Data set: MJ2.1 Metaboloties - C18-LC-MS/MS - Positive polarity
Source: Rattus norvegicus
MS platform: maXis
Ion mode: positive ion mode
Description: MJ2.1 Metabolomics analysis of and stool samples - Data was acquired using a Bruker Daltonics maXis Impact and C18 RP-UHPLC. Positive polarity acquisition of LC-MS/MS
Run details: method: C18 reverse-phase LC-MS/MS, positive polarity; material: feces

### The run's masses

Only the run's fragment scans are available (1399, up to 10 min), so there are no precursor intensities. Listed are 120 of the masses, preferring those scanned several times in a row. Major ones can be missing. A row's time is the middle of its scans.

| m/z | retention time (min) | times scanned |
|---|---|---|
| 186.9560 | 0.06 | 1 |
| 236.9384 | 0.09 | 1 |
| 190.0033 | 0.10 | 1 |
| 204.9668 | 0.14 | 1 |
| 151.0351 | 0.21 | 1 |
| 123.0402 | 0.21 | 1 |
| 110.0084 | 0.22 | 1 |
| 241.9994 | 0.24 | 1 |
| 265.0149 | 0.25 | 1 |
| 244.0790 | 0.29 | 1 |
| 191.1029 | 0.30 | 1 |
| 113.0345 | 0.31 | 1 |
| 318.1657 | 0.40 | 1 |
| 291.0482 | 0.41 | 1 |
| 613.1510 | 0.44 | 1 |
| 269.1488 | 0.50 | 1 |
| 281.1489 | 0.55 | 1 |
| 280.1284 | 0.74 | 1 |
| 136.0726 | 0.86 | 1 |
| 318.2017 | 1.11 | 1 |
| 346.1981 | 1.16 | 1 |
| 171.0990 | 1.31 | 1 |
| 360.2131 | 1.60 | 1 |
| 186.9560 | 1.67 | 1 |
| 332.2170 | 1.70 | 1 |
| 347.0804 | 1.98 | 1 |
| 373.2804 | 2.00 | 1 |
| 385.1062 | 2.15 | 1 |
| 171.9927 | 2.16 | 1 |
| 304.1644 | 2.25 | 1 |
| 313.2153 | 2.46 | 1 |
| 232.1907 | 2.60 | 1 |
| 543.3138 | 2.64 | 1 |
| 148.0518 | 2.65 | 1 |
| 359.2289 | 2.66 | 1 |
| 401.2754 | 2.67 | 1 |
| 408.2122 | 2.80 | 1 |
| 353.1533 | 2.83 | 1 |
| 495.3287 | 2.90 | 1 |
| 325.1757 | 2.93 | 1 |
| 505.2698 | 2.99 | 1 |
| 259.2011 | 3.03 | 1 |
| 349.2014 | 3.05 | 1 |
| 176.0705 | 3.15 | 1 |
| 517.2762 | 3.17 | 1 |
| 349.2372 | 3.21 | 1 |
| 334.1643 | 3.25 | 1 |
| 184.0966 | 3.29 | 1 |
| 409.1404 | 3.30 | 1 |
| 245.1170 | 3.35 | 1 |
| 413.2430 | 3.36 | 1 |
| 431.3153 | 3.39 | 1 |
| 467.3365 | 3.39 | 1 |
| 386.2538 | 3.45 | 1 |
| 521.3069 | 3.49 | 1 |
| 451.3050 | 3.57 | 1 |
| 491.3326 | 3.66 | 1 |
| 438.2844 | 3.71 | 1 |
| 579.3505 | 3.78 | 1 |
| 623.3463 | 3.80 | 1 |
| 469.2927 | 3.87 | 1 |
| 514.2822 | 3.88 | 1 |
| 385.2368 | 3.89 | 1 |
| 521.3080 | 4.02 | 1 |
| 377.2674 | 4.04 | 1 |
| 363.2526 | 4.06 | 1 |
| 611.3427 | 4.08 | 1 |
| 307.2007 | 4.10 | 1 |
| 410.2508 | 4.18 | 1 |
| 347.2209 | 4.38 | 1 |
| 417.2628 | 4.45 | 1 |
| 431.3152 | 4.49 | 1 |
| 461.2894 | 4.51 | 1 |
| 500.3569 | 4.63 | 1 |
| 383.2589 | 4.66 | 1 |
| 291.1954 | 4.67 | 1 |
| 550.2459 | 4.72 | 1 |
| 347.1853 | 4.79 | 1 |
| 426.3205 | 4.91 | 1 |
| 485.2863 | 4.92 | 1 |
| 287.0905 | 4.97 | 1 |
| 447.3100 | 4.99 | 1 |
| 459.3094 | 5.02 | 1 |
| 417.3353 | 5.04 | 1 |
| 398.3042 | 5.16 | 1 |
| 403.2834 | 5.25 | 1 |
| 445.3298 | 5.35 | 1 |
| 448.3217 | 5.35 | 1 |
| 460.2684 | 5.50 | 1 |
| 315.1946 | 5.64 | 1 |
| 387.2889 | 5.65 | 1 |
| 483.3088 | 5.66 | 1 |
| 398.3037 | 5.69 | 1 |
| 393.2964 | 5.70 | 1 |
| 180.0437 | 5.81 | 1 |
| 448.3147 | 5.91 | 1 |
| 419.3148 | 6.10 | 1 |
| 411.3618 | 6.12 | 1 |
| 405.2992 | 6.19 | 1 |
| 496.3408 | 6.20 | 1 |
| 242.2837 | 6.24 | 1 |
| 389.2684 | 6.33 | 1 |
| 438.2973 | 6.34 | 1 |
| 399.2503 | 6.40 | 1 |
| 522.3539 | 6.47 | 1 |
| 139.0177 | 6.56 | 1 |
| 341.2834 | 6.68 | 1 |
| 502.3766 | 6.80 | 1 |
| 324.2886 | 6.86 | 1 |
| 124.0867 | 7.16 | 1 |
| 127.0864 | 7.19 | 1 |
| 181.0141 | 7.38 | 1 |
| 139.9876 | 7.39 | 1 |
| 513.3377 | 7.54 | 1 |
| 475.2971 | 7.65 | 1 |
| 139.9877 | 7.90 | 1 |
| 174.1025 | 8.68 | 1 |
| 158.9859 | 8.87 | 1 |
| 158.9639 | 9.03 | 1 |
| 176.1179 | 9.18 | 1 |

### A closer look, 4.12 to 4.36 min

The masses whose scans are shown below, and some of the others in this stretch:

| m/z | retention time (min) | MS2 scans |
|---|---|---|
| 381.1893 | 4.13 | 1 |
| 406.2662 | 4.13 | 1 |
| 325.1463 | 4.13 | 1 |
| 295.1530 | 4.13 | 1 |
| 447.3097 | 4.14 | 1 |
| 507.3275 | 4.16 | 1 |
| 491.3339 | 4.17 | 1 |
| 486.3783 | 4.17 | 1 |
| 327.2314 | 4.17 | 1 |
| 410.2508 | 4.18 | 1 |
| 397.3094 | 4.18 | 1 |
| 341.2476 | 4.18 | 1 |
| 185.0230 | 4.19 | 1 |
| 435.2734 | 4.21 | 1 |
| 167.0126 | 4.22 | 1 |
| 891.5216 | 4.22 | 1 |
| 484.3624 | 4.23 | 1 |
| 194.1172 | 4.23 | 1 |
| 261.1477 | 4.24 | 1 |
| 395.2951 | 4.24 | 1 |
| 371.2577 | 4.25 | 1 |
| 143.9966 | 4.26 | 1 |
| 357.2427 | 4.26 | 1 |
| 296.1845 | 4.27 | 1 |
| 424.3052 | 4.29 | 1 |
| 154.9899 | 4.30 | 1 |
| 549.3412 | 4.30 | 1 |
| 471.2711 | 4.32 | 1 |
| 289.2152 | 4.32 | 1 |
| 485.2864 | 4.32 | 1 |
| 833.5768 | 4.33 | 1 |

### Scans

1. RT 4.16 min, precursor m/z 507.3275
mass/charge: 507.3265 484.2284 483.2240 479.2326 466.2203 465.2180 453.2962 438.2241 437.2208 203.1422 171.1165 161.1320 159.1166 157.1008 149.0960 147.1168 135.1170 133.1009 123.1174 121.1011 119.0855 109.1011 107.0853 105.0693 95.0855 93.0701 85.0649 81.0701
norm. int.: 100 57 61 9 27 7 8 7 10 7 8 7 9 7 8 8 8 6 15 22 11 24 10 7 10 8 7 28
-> Losses from the precursor: 3 H2O to 453.2962. Fragments with one fitting formula: 171.1165 C13H15+, 161.1320 C12H17+, 159.1166 C12H15+, 157.1008 C12H13+, 149.0960 C10H13O+, 147.1168 C11H15+, 135.1170 C10H15+, 133.1009 C10H13+, 123.1174 C9H15+, 121.1011 C9H13+, 119.0855 C9H11+, 109.1011 C8H13+, 107.0853 C8H11+, 105.0693 C8H9+, 95.0855 C7H11+, 93.0701 C7H9+, 85.0649 C5H9O+, 81.0701 C6H9+.

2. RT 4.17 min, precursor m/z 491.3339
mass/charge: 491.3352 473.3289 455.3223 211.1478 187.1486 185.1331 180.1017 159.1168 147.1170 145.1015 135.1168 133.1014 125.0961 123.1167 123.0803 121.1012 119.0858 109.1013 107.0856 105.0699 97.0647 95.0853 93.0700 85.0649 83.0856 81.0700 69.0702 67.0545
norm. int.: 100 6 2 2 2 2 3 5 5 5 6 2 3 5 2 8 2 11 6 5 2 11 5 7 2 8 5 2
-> Best ion formula, uncertain: C27H48NaO6+.
Peaks: m/z 491.3352 precursor; m/z 211.1478 C16H19+; m/z 187.1486 C14H19+; m/z 185.1331 C14H17+; m/z 159.1168 C12H15+; m/z 147.1170 C11H15+; m/z 145.1015 C11H13+; m/z 135.1168 C10H15+; m/z 133.1014 C10H13+; m/z 125.0961 C8H13O+; m/z 123.1167 C9H15+; m/z 123.0803 C8H11O+; m/z 121.1012 C9H13+; m/z 119.0858 C9H11+; m/z 109.1013 C8H13+; m/z 107.0856 C8H11+; m/z 105.0699 C8H9+; m/z 97.0647 C6H9O+; m/z 95.0853 C7H11+; m/z 93.0700 C7H9+; m/z 85.0649 C5H9O+; m/z 83.0856 C6H11+; m/z 81.0700 C6H9+; m/z 69.0702 C5H9+; m/z 67.0545 C5H7+

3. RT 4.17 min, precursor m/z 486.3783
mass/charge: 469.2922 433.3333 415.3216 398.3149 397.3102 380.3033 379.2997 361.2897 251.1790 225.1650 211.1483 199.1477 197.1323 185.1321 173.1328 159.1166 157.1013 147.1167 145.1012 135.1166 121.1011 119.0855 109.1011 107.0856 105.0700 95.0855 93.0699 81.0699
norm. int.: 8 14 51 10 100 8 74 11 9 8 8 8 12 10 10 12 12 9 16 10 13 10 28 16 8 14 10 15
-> Ion C27H52NO6+, likely [M+NH4]+ of C27H48O6; structure open.
Peaks: m/z 415.3216 C27H43O3+; m/z 397.3102 C27H41O2+; m/z 251.1790 C19H23+; m/z 211.1483 C16H19+; m/z 199.1477 C15H19+; m/z 197.1323 C15H17+; m/z 185.1321 C14H17+; m/z 173.1328 C13H17+; m/z 159.1166 C12H15+; m/z 157.1013 C12H13+; m/z 147.1167 C11H15+; m/z 145.1012 C11H13+; m/z 135.1166 C10H15+; m/z 121.1011 C9H13+; m/z 119.0855 C9H11+; m/z 109.1011 C8H13+; m/z 107.0856 C8H11+; m/z 105.0700 C8H9+; m/z 95.0855 C7H11+; m/z 93.0699 C7H9+; m/z 81.0699 C6H9+

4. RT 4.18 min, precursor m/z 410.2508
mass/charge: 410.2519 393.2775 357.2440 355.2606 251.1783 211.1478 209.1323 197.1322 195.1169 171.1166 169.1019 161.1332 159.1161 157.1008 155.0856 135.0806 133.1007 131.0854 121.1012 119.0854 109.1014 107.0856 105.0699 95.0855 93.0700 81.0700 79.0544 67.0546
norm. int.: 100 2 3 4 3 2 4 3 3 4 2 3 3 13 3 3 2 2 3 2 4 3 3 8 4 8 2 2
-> Best ion formula, uncertain: C22H36NO6+. A better scan would help confirm this.
Peaks: m/z 410.2519 precursor; m/z 251.1783 C19H23+; m/z 211.1478 C16H19+; m/z 209.1323 C16H17+; m/z 197.1322 C15H17+; m/z 195.1169 C15H15+; m/z 171.1166 C13H15+; m/z 169.1019 C13H13+; m/z 161.1332 C12H17+; m/z 159.1161 C12H15+; m/z 157.1008 C12H13+; m/z 155.0856 C12H11+; m/z 135.0806 C9H11O+; m/z 133.1007 C10H13+; m/z 131.0854 C10H11+; m/z 121.1012 C9H13+; m/z 119.0854 C9H11+; m/z 109.1014 C8H13+; m/z 107.0856 C8H11+; m/z 105.0699 C8H9+; m/z 95.0855 C7H11+; m/z 93.0700 C7H9+; m/z 81.0700 C6H9+; m/z 79.0544 C6H7+; m/z 67.0546 C5H7+

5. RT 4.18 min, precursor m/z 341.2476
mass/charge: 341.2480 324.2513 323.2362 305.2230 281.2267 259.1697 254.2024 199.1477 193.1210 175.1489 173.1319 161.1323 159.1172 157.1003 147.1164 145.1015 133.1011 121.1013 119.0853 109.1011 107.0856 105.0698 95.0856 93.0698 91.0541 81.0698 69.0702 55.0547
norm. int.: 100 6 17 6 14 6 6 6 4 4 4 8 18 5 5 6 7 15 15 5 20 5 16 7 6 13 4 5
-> Level 4: C23H33O2+.
Peaks: m/z 341.2480 precursor; m/z 323.2362 C23H31O+ loss of H2O; m/z 281.2267 C21H29+ loss of C2H4O2; m/z 259.1697 C17H23O2+ loss of C6H10; m/z 254.2024 C19H26+•; m/z 199.1477 C15H19+ loss of C8H14O2; m/z 175.1489 C13H19+ loss of C10H14O2; m/z 173.1319 C13H17+ loss of C10H16O2; m/z 161.1323 C12H17+ loss of C11H16O2; m/z 159.1172 C12H15+ loss of C11H18O2; m/z 157.1003 C12H13+ loss of C11H20O2; m/z 147.1164 C11H15+ loss of C12H18O2; m/z 145.1015 C11H13+ loss of C12H20O2; m/z 133.1011 C10H13+; m/z 121.1013 C9H13+; m/z 119.0853 C9H11+; m/z 109.1011 C8H13+; m/z 107.0856 C8H11+; m/z 105.0698 C8H9+; m/z 95.0856 C7H11+; m/z 93.0698 C7H9+; m/z 91.0541 C7H7+; m/z 81.0698 C6H9+; m/z 69.0702 C5H9+; m/z 55.0547 C4H7+

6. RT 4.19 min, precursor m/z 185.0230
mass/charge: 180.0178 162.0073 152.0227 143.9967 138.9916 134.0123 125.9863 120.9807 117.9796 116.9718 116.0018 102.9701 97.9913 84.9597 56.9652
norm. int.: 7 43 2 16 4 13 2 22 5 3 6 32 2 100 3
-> Probably not a sample metabolite as such: calcium adduct ion, CaC5H9N2O3+.

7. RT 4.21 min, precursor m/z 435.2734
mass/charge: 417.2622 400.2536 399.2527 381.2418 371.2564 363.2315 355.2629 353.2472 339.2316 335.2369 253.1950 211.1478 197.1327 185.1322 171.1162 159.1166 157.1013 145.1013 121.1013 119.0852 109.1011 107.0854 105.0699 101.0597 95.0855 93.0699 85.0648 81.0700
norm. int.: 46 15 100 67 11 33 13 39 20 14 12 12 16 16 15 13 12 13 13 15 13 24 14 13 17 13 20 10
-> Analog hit: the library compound | CC(CCC(=O)O)C1CCC2C3C(=O)C(O)C4CC(O)CCC4(C)C3CCC12C | [M+H]+ | delta +27.9949 | +CO. Ion C25H39O6+, neutral C25H38O6. Treat the relationship as a lead only.
Peaks: m/z 417.2622 C25H37O5+ loss of H2O; m/z 399.2527 C25H35O4+ loss of 2 H2O; m/z 381.2418 C25H33O3+ loss of 3 H2O; m/z 371.2564 C24H35O3+ loss of CH2O2 + H2O; m/z 363.2315 C25H31O2+; m/z 353.2472 C24H33O2+; m/z 339.2316 C23H31O2+; m/z 335.2369 C24H31O+; m/z 211.1478 C16H19+; m/z 197.1327 C15H17+; m/z 185.1322 C14H17+; m/z 171.1162 C13H15+; m/z 159.1166 C12H15+; m/z 157.1013 C12H13+; m/z 145.1013 C11H13+; m/z 121.1013 C9H13+; m/z 119.0852 C9H11+; m/z 109.1011 C8H13+; m/z 107.0854 C8H11+; m/z 105.0699 C8H9+; m/z 95.0855 C7H11+; m/z 93.0699 C7H9+; m/z 81.0700 C6H9+

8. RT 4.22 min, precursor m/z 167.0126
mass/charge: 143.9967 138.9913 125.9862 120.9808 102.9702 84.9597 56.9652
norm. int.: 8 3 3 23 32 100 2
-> Likely inorganic or metal-containing ion.

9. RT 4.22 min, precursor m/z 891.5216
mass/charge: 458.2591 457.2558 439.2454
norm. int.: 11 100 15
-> Elutes with scan 7, and the two masses fit one molecule, C25H38O6, as [M+H]+ there and [2M+Na]+ here. So this ion is probably C50H76NaO12+.
Peaks: m/z 457.2558 C25H38NaO6+; m/z 439.2454 C25H36NaO5+

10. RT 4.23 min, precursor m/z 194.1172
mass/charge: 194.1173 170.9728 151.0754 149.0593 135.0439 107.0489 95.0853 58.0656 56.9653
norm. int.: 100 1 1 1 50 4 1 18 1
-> Tentatively (4-carboxyphenyl)methyl-trimethylazanium, C[N+](C)(C)Cc1ccc(C(=O)O)cc1 (C11H16NO2, [M]+).
Candidates for C11H16NO2 [M]+, with the chance of each: (4-carboxyphenyl)methyl-trimethylazanium, C[N+](C)(C)Cc1ccc(C(=O)O)cc1 (0.58); (3-carboxyphenyl)methyl-trimethylazanium, C[N+](C)(C)Cc1cccc(C(=O)O)c1 (0.06); other (0.36)
Peaks: m/z 194.1173 precursor; m/z 135.0439 C8H7O2+ loss of C3H9N; m/z 107.0489 C7H7O+ loss of C4H9NO; m/z 58.0656 C3H8N+ loss of C8H8O2

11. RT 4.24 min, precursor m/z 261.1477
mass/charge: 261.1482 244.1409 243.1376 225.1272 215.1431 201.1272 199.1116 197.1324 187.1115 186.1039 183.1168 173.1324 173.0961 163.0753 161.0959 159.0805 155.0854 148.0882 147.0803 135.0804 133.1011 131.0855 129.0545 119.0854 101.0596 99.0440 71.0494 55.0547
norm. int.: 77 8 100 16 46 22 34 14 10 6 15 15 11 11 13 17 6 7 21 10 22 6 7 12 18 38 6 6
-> The ion is C16H21O3+.
Peaks: m/z 261.1482 precursor; m/z 243.1376 C16H19O2+ loss of H2O; m/z 225.1272 C16H17O+ loss of 2 H2O; m/z 215.1431 C15H19O+ loss of CH2O2; m/z 201.1272 C14H17O+ loss of C2H4O2; m/z 199.1116 C14H15O+ loss of C2H6O2; m/z 197.1324 C15H17+ loss of CH2O2 + H2O; m/z 187.1115 C13H15O+ loss of C3H6O2; m/z 183.1168 C14H15+ loss of C2H6O3; m/z 173.1324 C13H17+ loss of C3H4O3; m/z 173.0961 C12H13O+ loss of C4H8O2; m/z 163.0753 C10H11O2+ loss of C6H10O; m/z 161.0959 C11H13O+ loss of C5H8O2; m/z 159.0805 C11H11O+ loss of C5H10O2; m/z 155.0854 C12H11+ loss of C4H10O3; m/z 147.0803 C10H11O+ loss of C6H10O2; m/z 135.0804 C9H11O+ loss of C7H10O2; m/z 133.1011 C10H13+ loss of C6H8O3; m/z 131.0855 C10H11+ loss of C6H10O3; m/z 129.0545 C6H9O3+ loss of C10H12; m/z 119.0854 C9H11+ loss of C7H10O3; m/z 101.0596 C5H9O2+ loss of C11H12O; m/z 99.0440 C5H7O2+ loss of C11H14O; m/z 71.0494 C4H7O+ loss of C12H14O2; m/z 55.0547 C4H7+

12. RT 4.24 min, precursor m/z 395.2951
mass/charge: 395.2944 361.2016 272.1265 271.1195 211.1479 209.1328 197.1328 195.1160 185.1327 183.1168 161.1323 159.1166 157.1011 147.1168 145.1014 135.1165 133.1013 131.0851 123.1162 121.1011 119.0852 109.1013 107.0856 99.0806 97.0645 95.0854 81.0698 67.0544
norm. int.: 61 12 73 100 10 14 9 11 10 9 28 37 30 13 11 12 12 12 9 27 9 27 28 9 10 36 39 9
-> Best ion formula, uncertain: C27H39O2+. A better scan would help confirm this.
Peaks: m/z 395.2944 precursor; m/z 211.1479 C16H19+ loss of C11H20O2; m/z 209.1328 C16H17+ loss of C11H22O2; m/z 197.1328 C15H17+ loss of C12H22O2; m/z 195.1160 C15H15+; m/z 185.1327 C14H17+; m/z 183.1168 C14H15+; m/z 161.1323 C12H17+; m/z 159.1166 C12H15+; m/z 157.1011 C12H13+; m/z 147.1168 C11H15+; m/z 145.1014 C11H13+; m/z 135.1165 C10H15+; m/z 133.1013 C10H13+; m/z 131.0851 C10H11+; m/z 123.1162 C9H15+; m/z 121.1011 C9H13+; m/z 119.0852 C9H11+; m/z 109.1013 C8H13+; m/z 107.0856 C8H11+; m/z 99.0806 C6H11O+; m/z 97.0645 C6H9O+; m/z 95.0854 C7H11+; m/z 81.0698 C6H9+; m/z 67.0544 C5H7+

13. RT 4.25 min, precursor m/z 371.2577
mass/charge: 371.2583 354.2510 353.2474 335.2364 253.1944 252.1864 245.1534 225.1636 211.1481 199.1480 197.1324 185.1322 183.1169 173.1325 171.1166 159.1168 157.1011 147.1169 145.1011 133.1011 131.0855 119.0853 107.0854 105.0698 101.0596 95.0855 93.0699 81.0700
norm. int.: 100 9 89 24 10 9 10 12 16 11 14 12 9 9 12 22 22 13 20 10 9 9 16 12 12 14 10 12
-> The ion is C24H35O3+. Likely class: Steroids and steroid derivatives. Possibly formed in the source.
Peaks: m/z 371.2583 precursor; m/z 353.2474 C24H33O2+ loss of H2O; m/z 335.2364 C24H31O+ loss of 2 H2O; m/z 253.1944 C19H25+ loss of C5H10O3; m/z 245.1534 C16H21O2+ loss of C8H14O; m/z 225.1636 C17H21+ loss of C7H14O3; m/z 211.1481 C16H19+ loss of C8H16O3; m/z 199.1480 C15H19+ loss of C9H16O3; m/z 197.1324 C15H17+ loss of C9H18O3; m/z 185.1322 C14H17+ loss of C10H18O3; m/z 183.1169 C14H15+ loss of C10H20O3; m/z 173.1325 C13H17+ loss of C11H18O3; m/z 171.1166 C13H15+; m/z 159.1168 C12H15+; m/z 157.1011 C12H13+; m/z 147.1169 C11H15+; m/z 145.1011 C11H13+; m/z 133.1011 C10H13+; m/z 131.0855 C10H11+; m/z 119.0853 C9H11+; m/z 107.0854 C8H11+; m/z 105.0698 C8H9+; m/z 101.0596 C5H9O2+; m/z 95.0855 C7H11+; m/z 93.0699 C7H9+; m/z 81.0700 C6H9+

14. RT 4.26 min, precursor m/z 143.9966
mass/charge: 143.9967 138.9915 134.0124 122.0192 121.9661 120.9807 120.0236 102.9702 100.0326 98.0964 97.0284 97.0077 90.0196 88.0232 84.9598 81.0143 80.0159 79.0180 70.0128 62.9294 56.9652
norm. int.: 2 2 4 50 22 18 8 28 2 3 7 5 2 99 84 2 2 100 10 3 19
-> Fragments with one fitting formula: 97.0284 C5H5O2+, 79.0180 C5H3O+.

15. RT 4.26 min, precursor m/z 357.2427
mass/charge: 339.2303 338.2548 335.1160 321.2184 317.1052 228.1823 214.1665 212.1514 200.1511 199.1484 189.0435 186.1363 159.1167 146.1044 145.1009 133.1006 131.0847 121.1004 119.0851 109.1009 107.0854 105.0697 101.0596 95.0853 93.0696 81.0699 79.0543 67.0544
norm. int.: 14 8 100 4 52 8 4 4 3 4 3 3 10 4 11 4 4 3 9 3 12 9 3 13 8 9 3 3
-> Best ion formula, uncertain: C23H33O3+. This ion alone may not settle the call.

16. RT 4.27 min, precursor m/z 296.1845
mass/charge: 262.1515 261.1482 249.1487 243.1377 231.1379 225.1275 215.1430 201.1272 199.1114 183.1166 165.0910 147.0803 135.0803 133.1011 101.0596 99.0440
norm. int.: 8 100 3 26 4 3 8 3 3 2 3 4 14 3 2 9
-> Best ion formula, uncertain: C16H26NO4+.
Peaks: m/z 261.1482 C16H21O3+ loss of H2O + NH3; m/z 243.1377 C16H19O2+ loss of 2 H2O + NH3; m/z 215.1430 C15H19O+; m/z 147.0803 C10H11O+ loss of C6H15NO3; m/z 135.0803 C9H11O+ loss of C7H15NO3; m/z 99.0440 C5H7O2+ loss of C11H19NO2

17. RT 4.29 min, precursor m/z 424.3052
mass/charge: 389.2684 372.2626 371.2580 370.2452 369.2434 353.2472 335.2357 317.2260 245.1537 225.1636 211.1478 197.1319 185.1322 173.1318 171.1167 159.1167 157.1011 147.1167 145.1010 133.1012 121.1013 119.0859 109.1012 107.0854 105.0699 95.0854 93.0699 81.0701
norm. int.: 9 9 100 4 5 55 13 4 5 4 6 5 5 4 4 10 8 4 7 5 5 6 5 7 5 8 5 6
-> Tentative: 3-Dehydrocholic acid (C24H38O5, [M+NH4]+), CC(CCC(=O)O)C1CCC2C3C(O)CC4CC(=O)CCC4(C)C3CC(O)C12C, or a close isomer.
Peaks: m/z 371.2580 C24H35O3+ loss of 2 H2O + NH3; m/z 353.2472 C24H33O2+; m/z 335.2357 C24H31O+; m/z 211.1478 C16H19+; m/z 197.1319 C15H17+; m/z 185.1322 C14H17+; m/z 173.1318 C13H17+; m/z 171.1167 C13H15+; m/z 159.1167 C12H15+; m/z 157.1011 C12H13+; m/z 147.1167 C11H15+; m/z 145.1010 C11H13+; m/z 133.1012 C10H13+; m/z 121.1013 C9H13+; m/z 119.0859 C9H11+; m/z 107.0854 C8H11+; m/z 105.0699 C8H9+; m/z 95.0854 C7H11+; m/z 93.0699 C7H9+; m/z 81.0701 C6H9+

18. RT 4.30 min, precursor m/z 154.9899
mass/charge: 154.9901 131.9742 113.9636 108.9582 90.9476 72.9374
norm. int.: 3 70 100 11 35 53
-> Likely inorganic or metal-containing ion.

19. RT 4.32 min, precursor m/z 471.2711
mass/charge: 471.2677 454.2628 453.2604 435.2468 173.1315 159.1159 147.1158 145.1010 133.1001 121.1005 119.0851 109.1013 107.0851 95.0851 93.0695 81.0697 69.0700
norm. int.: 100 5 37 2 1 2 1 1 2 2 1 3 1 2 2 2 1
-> Losses from the precursor: H2O to 453.2604. Fragments with one fitting formula: 121.1005 C9H13+, 109.1013 C8H13+, 95.0851 C7H11+, 93.0695 C7H9+, 81.0697 C6H9+.

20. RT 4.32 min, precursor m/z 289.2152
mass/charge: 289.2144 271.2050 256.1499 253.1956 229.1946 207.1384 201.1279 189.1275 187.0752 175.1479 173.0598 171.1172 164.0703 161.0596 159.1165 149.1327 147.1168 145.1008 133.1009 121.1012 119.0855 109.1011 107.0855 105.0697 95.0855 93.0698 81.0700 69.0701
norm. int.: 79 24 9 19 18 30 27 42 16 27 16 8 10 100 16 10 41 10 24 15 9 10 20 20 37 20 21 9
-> The ion is C19H29O2+.
Peaks: m/z 289.2144 precursor; m/z 271.2050 C19H27O+ loss of H2O; m/z 253.1956 C19H25+ loss of 2 H2O; m/z 229.1946 C17H25+ loss of C2H4O2; m/z 207.1384 C13H19O2+ loss of C6H10; m/z 201.1279 C14H17O+ loss of C5H12O; m/z 189.1275 C13H17O+ loss of C6H12O; m/z 175.1479 C13H19+ loss of C6H10O2; m/z 171.1172 C13H15+ loss of C6H14O2; m/z 161.0596 C10H9O2+ loss of C9H20; m/z 159.1165 C12H15+ loss of C7H14O2; m/z 149.1327 C11H17+ loss of C8H12O2; m/z 147.1168 C11H15+ loss of C8H14O2; m/z 145.1008 C11H13+ loss of C8H16O2; m/z 133.1009 C10H13+ loss of C9H16O2; m/z 121.1012 C9H13+ loss of C10H16O2; m/z 119.0855 C9H11+ loss of C10H18O2; m/z 109.1011 C8H13+ loss of C11H16O2; m/z 107.0855 C8H11+ loss of C11H18O2; m/z 105.0697 C8H9+ loss of C11H20O2; m/z 95.0855 C7H11+ loss of C12H18O2; m/z 93.0698 C7H9+ loss of C12H20O2; m/z 81.0700 C6H9+; m/z 69.0701 C5H9+

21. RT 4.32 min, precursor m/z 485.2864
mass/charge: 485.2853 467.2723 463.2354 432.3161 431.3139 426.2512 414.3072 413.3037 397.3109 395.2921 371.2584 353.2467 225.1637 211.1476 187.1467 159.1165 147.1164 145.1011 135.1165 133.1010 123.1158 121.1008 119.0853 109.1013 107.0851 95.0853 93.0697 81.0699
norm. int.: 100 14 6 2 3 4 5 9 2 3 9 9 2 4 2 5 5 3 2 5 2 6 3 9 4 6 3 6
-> Ion C27H42NaO6+, likely [M+Na]+ of C27H42O6; structure open.
Peaks: m/z 485.2853 precursor; m/z 395.2921 C25H40NaO2+ loss of C2H2O4; m/z 371.2584 C24H35O3+ loss of C3H7NaO3; m/z 225.1637 C17H21+; m/z 211.1476 C16H19+; m/z 159.1165 C12H15+; m/z 147.1164 C11H15+; m/z 145.1011 C11H13+; m/z 135.1165 C10H15+; m/z 133.1010 C10H13+; m/z 123.1158 C9H15+; m/z 121.1008 C9H13+; m/z 119.0853 C9H11+; m/z 109.1013 C8H13+; m/z 107.0851 C8H11+; m/z 95.0853 C7H11+; m/z 93.0697 C7H9+; m/z 81.0699 C6H9+

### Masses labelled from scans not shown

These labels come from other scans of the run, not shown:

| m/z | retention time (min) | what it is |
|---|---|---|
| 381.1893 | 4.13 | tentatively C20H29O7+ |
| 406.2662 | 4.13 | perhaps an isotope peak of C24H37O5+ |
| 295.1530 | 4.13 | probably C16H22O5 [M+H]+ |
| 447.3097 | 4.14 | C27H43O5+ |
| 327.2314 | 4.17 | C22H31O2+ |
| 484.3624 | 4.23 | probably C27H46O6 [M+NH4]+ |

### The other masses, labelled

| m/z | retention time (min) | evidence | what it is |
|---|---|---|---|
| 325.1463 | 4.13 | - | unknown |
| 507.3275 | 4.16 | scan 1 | unknown |
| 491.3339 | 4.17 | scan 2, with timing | probably [M+Na]+ of the molecule that gives 486.3783 (C27H48O6) |
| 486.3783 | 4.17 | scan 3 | probably C27H48O6 [M+NH4]+ |
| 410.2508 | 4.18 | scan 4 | tentatively C22H36NO6+ |
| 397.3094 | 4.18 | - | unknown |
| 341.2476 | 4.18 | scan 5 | C23H33O2+ |
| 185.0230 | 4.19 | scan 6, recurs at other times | probably a calcium adduct ion (perhaps background, or a peak's tail) |
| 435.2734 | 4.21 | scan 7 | probably C25H38O6 [M+H]+ |
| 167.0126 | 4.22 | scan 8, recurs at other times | probably an inorganic or metal-containing ion (perhaps background, or a peak's tail) |
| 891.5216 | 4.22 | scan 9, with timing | probably [2M+Na]+ of the molecule that gives 435.2734 (C25H38O6) |
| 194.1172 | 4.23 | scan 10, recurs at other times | tentatively (4-carboxyphenyl)methyl-trimethylazanium, C11H16NO2 [M]+, usually a lab contaminant (perhaps background, or a peak's tail) |
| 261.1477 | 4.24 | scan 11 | C16H21O3+ |
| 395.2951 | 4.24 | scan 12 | tentatively C27H39O2+ |
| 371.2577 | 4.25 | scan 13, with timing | probably [M+H-2H2O]+ of the molecule that gives 424.3052 (tentatively 3-Dehydrocholic acid or an isomer) |
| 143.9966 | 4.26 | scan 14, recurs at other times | unknown (perhaps background, or a peak's tail) |
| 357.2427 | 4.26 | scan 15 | tentatively C23H33O3+ |
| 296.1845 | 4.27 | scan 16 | tentatively C16H26NO4+ |
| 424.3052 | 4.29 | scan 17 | tentatively 3-Dehydrocholic acid or an isomer, C24H38O5 [M+NH4]+ |
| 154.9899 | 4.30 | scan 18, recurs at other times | probably an inorganic or metal-containing ion (perhaps background, or a peak's tail) |
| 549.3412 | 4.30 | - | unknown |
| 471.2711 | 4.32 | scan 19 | unknown |
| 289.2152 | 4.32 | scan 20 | C19H29O2+ |
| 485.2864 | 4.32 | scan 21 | probably C27H42O6 [M+Na]+ |
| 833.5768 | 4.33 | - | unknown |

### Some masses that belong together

- At 4.17 min, 2 masses probably come from one molecule, C27H48O6: 486.3783 [M+NH4]+ and 491.3339 [M+Na]+.
- At 4.21 min, 2 masses probably come from one molecule, C25H38O6: 435.2734 [M+H]+ and 891.5216 [2M+Na]+.
- At 4.29 min, 2 masses probably come from one molecule, tentatively 3-Dehydrocholic acid or an isomer (C24H38O5): 424.3052 [M+NH4]+ and 371.2577 [M+H-2H2O]+.